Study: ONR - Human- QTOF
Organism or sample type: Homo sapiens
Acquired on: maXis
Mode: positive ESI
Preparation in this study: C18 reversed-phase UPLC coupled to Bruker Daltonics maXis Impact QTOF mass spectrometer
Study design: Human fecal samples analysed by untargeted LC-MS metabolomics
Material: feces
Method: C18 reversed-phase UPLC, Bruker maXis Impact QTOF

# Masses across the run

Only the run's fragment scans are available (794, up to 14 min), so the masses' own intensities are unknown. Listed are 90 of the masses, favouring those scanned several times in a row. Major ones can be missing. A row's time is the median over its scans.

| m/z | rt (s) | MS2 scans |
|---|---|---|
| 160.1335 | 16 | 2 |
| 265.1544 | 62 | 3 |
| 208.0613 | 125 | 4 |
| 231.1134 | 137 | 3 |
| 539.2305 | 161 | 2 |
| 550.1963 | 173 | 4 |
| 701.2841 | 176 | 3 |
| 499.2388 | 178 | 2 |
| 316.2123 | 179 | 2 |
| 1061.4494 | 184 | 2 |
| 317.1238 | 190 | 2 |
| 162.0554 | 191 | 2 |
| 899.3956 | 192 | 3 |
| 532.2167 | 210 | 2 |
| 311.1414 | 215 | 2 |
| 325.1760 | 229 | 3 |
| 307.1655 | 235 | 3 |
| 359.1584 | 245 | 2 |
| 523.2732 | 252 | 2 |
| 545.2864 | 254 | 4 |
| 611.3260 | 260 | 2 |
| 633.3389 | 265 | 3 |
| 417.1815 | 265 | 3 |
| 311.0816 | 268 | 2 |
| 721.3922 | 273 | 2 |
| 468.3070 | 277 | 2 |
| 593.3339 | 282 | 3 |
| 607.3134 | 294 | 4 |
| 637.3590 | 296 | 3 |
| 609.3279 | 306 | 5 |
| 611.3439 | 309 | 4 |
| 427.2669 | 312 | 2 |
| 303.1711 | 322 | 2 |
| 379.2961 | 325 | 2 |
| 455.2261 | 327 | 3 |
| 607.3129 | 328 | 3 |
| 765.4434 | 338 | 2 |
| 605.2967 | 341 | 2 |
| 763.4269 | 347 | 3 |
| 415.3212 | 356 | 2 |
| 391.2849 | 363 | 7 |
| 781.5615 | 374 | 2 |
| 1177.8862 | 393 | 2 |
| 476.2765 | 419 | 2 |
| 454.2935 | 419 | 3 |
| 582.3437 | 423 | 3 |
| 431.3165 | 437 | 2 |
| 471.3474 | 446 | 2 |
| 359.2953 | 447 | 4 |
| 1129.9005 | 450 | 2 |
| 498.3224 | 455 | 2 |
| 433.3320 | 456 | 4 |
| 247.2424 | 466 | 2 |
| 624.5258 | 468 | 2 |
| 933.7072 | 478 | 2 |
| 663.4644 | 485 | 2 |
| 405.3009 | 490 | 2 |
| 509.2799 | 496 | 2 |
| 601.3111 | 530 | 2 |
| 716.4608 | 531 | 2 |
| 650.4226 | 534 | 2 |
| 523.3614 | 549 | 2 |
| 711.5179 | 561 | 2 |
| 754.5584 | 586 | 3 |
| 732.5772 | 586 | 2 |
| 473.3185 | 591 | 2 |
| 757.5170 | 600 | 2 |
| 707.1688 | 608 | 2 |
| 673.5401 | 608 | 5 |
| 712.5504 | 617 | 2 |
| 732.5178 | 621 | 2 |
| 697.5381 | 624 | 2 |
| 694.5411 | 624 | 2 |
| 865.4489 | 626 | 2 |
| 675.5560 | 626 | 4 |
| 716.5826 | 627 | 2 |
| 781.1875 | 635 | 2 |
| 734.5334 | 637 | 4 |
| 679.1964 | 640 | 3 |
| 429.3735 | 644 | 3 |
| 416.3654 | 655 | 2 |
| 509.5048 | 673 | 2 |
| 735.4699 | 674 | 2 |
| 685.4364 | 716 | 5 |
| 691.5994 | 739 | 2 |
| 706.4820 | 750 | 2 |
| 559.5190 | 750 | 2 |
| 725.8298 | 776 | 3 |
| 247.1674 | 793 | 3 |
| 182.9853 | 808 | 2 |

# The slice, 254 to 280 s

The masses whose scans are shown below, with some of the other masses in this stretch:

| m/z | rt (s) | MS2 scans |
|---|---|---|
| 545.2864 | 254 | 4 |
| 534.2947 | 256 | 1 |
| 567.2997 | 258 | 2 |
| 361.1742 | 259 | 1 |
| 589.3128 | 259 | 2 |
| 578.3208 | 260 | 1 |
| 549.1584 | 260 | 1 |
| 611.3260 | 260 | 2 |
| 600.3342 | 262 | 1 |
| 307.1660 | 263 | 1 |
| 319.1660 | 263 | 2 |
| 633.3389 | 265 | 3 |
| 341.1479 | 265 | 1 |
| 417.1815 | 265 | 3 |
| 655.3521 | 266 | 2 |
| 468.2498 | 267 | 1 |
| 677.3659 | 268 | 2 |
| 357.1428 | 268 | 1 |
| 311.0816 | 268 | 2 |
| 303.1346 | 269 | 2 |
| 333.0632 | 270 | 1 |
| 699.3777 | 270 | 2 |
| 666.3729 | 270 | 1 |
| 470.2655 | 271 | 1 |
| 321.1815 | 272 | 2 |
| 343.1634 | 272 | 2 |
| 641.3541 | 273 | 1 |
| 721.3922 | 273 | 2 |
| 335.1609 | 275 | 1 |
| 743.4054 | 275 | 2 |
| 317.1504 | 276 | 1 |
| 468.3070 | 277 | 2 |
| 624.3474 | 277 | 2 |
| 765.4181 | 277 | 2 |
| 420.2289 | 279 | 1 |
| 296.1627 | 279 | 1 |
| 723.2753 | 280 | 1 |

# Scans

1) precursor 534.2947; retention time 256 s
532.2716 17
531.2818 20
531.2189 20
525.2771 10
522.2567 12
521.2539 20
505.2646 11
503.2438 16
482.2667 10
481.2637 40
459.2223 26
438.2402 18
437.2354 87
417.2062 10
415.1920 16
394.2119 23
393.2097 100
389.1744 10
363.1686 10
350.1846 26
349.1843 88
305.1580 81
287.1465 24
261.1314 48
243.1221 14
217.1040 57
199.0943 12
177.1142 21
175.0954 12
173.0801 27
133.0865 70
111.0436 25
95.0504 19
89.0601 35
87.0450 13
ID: Fragments with one fitting formula: 133.0865 C6H13O3+, 89.0601 C4H9O2+. Commonly read as 133.0865 (polyethylene glycol unit), 89.0601 (polyethylene glycol unit), though other structures fit.

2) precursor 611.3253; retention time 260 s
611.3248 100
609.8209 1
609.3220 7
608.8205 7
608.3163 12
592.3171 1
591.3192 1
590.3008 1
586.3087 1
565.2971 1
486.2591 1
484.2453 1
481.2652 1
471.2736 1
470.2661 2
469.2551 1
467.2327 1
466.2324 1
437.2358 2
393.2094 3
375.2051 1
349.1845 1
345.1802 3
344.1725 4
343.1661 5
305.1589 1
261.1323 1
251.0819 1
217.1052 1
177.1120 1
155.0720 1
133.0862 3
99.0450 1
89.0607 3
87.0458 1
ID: Losses from the precursor: HF to 591.3192. Fragments with one fitting formula: 133.0862 C6H13O3+, 99.0450 C5H7O2+. Commonly read as 133.0862 (polyethylene glycol unit), though other structures fit.

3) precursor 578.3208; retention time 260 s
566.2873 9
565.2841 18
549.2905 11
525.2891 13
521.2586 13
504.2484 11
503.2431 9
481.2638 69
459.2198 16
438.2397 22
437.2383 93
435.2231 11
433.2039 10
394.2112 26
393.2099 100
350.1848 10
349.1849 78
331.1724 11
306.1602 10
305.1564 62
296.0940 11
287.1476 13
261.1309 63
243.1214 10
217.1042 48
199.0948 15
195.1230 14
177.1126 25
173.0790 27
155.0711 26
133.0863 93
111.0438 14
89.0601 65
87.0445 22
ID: Fragments with one fitting formula: 155.0711 C8H11O3+, 133.0863 C6H13O3+, 89.0601 C4H9O2+, 87.0445 C4H7O2+. Commonly read as 133.0863 (polyethylene glycol unit), 89.0601 (polyethylene glycol unit), though other structures fit.

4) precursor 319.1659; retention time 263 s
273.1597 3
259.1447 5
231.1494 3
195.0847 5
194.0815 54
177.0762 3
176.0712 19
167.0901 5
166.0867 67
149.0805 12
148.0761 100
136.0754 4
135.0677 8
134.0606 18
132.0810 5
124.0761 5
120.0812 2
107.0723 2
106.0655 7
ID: C17H23N2O4+; most likely C17H22N2O4 as [M+H]+. No structure assigned.

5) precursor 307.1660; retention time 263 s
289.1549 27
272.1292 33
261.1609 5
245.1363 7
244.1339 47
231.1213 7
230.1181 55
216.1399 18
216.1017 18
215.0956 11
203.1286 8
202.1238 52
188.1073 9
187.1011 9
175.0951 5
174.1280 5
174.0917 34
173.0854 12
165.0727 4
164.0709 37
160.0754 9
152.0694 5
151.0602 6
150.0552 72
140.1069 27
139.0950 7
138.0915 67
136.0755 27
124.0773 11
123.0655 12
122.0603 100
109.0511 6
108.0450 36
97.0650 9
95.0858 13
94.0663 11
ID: C16H23N2O4+; most likely C16H22N2O4 as [M+H]+. No structure assigned.

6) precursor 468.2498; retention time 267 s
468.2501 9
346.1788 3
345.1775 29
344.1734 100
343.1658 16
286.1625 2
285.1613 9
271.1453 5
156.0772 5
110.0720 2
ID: Composition C26H34N3O5+; not identified further. Possibly formed in the source.

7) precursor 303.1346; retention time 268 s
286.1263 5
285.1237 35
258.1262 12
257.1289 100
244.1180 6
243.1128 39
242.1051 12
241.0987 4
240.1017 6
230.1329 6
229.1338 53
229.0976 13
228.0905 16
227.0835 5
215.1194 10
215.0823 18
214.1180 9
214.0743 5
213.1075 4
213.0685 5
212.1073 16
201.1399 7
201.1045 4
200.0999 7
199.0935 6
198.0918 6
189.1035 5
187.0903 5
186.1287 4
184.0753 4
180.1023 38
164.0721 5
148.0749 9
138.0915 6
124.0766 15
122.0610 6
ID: C16H19N2O4+; most likely C16H18N2O4 as [M+H]+. No structure assigned.

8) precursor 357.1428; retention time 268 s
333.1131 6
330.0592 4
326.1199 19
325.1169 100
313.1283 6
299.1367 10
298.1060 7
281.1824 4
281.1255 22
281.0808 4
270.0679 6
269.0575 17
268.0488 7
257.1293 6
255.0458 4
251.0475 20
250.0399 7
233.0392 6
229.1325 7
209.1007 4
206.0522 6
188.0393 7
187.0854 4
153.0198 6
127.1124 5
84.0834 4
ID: Losses from the precursor: CH4O to 325.1169. Fragments with one fitting formula: 127.1124 C8H15O+.

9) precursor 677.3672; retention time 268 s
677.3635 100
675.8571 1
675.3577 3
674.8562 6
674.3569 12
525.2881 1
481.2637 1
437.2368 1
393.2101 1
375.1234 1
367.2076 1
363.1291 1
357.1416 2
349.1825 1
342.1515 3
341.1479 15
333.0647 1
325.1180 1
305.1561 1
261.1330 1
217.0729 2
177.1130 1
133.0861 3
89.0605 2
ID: Fragments with one fitting formula: 133.0861 C6H13O3+, 89.0605 C4H9O2+. Commonly read as 133.0861 (polyethylene glycol unit), though other structures fit.

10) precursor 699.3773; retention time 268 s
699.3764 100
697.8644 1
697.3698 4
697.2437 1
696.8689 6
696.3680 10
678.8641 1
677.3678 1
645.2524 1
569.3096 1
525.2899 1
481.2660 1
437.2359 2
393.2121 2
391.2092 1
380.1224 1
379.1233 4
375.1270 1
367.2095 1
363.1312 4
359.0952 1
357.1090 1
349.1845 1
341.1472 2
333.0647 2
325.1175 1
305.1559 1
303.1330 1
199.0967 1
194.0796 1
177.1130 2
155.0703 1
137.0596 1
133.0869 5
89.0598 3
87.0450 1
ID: Fragments with one fitting formula: 133.0869 C6H13O3+, 89.0598 C4H9O2+. Commonly read as 133.0869 (polyethylene glycol unit), 89.0598 (polyethylene glycol unit), though other structures fit.

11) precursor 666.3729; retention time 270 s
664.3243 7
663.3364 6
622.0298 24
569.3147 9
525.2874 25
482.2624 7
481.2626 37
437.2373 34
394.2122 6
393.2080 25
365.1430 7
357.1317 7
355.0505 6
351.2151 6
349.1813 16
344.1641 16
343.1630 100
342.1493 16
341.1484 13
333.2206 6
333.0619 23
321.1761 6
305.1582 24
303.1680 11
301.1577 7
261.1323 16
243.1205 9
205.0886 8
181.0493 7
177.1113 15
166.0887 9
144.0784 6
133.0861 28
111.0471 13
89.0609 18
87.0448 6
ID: Fragments with one fitting formula: 133.0861 C6H13O3+, 87.0448 C4H7O2+. Commonly read as 133.0861 (polyethylene glycol unit), though other structures fit.

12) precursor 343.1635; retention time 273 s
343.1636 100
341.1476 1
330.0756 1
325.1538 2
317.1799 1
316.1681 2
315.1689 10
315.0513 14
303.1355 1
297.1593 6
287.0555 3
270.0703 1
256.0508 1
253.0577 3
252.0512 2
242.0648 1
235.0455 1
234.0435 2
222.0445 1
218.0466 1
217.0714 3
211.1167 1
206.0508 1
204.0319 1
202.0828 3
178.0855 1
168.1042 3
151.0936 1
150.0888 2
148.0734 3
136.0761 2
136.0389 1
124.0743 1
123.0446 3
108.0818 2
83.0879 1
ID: Tentative composition C17H24N2NaO4+. A better scan would help confirm this.

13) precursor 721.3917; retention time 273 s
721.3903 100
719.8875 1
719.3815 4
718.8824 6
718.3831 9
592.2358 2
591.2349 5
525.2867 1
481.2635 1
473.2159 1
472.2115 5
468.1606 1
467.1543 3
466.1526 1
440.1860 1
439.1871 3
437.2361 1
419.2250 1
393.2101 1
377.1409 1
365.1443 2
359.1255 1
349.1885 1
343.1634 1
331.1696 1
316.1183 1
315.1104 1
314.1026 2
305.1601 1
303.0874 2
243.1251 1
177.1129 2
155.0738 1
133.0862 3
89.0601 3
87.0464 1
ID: Fragments with one fitting formula: 133.0862 C6H13O3+, 89.0601 C4H9O2+. Commonly read as 133.0862 (polyethylene glycol unit), 89.0601 (polyethylene glycol unit), though other structures fit.

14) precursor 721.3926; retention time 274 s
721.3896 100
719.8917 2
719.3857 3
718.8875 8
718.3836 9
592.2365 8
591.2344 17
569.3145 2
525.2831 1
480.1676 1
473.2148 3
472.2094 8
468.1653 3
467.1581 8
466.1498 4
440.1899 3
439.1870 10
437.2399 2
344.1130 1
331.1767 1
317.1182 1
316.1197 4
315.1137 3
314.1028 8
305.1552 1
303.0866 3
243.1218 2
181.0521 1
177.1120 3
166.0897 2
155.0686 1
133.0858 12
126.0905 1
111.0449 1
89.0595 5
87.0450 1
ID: Fragments with one fitting formula: 111.0449 C6H7O2+, 89.0595 C4H9O2+. Commonly read as 89.0595 (polyethylene glycol unit), though other structures fit.

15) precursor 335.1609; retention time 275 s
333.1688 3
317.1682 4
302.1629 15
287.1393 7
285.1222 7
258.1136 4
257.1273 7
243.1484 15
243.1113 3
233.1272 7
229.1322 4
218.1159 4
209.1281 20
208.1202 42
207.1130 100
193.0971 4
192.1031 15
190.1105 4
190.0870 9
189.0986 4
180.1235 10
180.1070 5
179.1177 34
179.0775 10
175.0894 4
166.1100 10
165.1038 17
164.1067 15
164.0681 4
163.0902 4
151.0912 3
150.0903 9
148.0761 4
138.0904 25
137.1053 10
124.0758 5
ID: C17H23N2O5+; most likely C17H22N2O5 as [M+H]+. No structure assigned.

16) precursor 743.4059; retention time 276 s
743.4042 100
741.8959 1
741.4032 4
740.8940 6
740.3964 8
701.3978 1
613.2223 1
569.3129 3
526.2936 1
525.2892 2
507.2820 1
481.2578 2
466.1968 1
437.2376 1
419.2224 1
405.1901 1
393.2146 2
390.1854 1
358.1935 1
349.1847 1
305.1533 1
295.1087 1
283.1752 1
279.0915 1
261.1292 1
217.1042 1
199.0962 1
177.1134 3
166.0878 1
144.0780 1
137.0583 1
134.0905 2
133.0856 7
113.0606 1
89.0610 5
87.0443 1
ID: Fragments with one fitting formula: 113.0606 C6H9O2+, 87.0443 C4H7O2+.

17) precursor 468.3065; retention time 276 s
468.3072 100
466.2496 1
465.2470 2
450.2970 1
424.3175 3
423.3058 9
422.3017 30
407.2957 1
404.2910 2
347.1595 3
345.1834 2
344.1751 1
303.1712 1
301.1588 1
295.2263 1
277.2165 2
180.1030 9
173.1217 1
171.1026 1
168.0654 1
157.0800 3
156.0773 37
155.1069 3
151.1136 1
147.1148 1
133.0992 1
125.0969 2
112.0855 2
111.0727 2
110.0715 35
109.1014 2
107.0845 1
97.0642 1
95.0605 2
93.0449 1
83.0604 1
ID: Assigned ions: 424.3175 C23H42N3O4+, 422.3017 C23H40N3O4+, 180.1030 C10H14NO2+, 156.0773 C6H10N3O2+, 155.1069 C9H15O2+, 110.0715 C5H8N3+. C24H42N3O6+; most likely C24H41N3O6 as [M+H]+. No structure assigned.

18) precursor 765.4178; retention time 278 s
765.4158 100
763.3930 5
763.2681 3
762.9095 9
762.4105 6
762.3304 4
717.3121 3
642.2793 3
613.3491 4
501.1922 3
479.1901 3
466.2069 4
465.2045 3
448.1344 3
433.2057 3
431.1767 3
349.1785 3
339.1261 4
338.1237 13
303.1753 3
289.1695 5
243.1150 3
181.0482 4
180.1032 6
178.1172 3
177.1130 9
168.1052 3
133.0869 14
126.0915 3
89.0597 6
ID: Fragments with one fitting formula: 133.0869 C6H13O3+, 126.0915 C7H12NO+, 89.0597 C4H9O2+. Commonly read as 133.0869 (polyethylene glycol unit), 89.0597 (polyethylene glycol unit), though other structures fit.

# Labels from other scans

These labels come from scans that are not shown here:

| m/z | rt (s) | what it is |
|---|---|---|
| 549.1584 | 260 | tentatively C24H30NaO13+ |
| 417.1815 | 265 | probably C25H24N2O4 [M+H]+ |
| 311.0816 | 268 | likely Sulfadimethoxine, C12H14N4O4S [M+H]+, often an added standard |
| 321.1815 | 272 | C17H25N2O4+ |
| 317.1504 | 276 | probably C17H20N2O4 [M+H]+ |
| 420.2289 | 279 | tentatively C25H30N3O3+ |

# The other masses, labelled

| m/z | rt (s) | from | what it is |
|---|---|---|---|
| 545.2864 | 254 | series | probably an ethoxylated polymer, in a series with steps of C2H4O |
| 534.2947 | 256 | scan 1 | unlabelled |
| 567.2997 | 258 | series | probably an ethoxylated polymer, in a series with steps of C2H4O |
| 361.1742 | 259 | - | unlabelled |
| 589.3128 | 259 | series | probably an ethoxylated polymer, in a series with steps of C2H4O |
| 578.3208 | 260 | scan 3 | unlabelled |
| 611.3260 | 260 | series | probably an ethoxylated polymer, in a series with steps of C2H4O |
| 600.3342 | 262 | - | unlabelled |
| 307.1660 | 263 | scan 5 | probably C16H22N2O4 [M+H]+ |
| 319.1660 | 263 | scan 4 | probably C17H22N2O4 [M+H]+ |
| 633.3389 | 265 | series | probably an ethoxylated polymer, in a series with steps of C2H4O |
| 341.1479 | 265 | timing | probably [M+Na]+ of the molecule that gives 319.1660 (C17H22N2O4) |
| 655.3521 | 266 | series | probably an ethoxylated polymer, in a series with steps of C2H4O |
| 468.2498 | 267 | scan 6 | probably C26H34N3O5+ |
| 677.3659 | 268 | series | probably an ethoxylated polymer, in a series with steps of C2H4O |
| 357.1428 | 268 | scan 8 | unlabelled |
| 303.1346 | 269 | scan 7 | probably C16H18N2O4 [M+H]+ |
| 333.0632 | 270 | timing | probably [M+Na]+ of the molecule that gives 311.0816 (likely Sulfadimethoxine), often an added standard |
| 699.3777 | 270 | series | probably an ethoxylated polymer, in a series with steps of C2H4O |
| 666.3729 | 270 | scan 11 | unlabelled |
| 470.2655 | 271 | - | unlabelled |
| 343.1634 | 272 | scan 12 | tentatively C17H24N2NaO4+ |
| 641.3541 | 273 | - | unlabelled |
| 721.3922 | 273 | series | probably an ethoxylated polymer, in a series with steps of C2H4O |
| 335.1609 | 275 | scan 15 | probably C17H22N2O5 [M+H]+ |
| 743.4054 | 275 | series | probably an ethoxylated polymer, in a series with steps of C2H4O |
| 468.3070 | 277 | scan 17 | probably C24H41N3O6 [M+H]+ |
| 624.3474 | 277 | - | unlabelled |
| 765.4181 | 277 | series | probably an ethoxylated polymer, in a series with steps of C2H4O |
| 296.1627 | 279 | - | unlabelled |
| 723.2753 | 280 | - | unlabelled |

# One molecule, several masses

- At 263 s, 2 masses probably come from one molecule, C17H22N2O4: 319.1660 [M+H]+ and 341.1479 [M+Na]+.
- At 268 s, 2 masses probably come from one molecule, likely Sulfadimethoxine (C12H14N4O4S), often an added standard: 311.0816 [M+H]+ and 333.0632 [M+Na]+.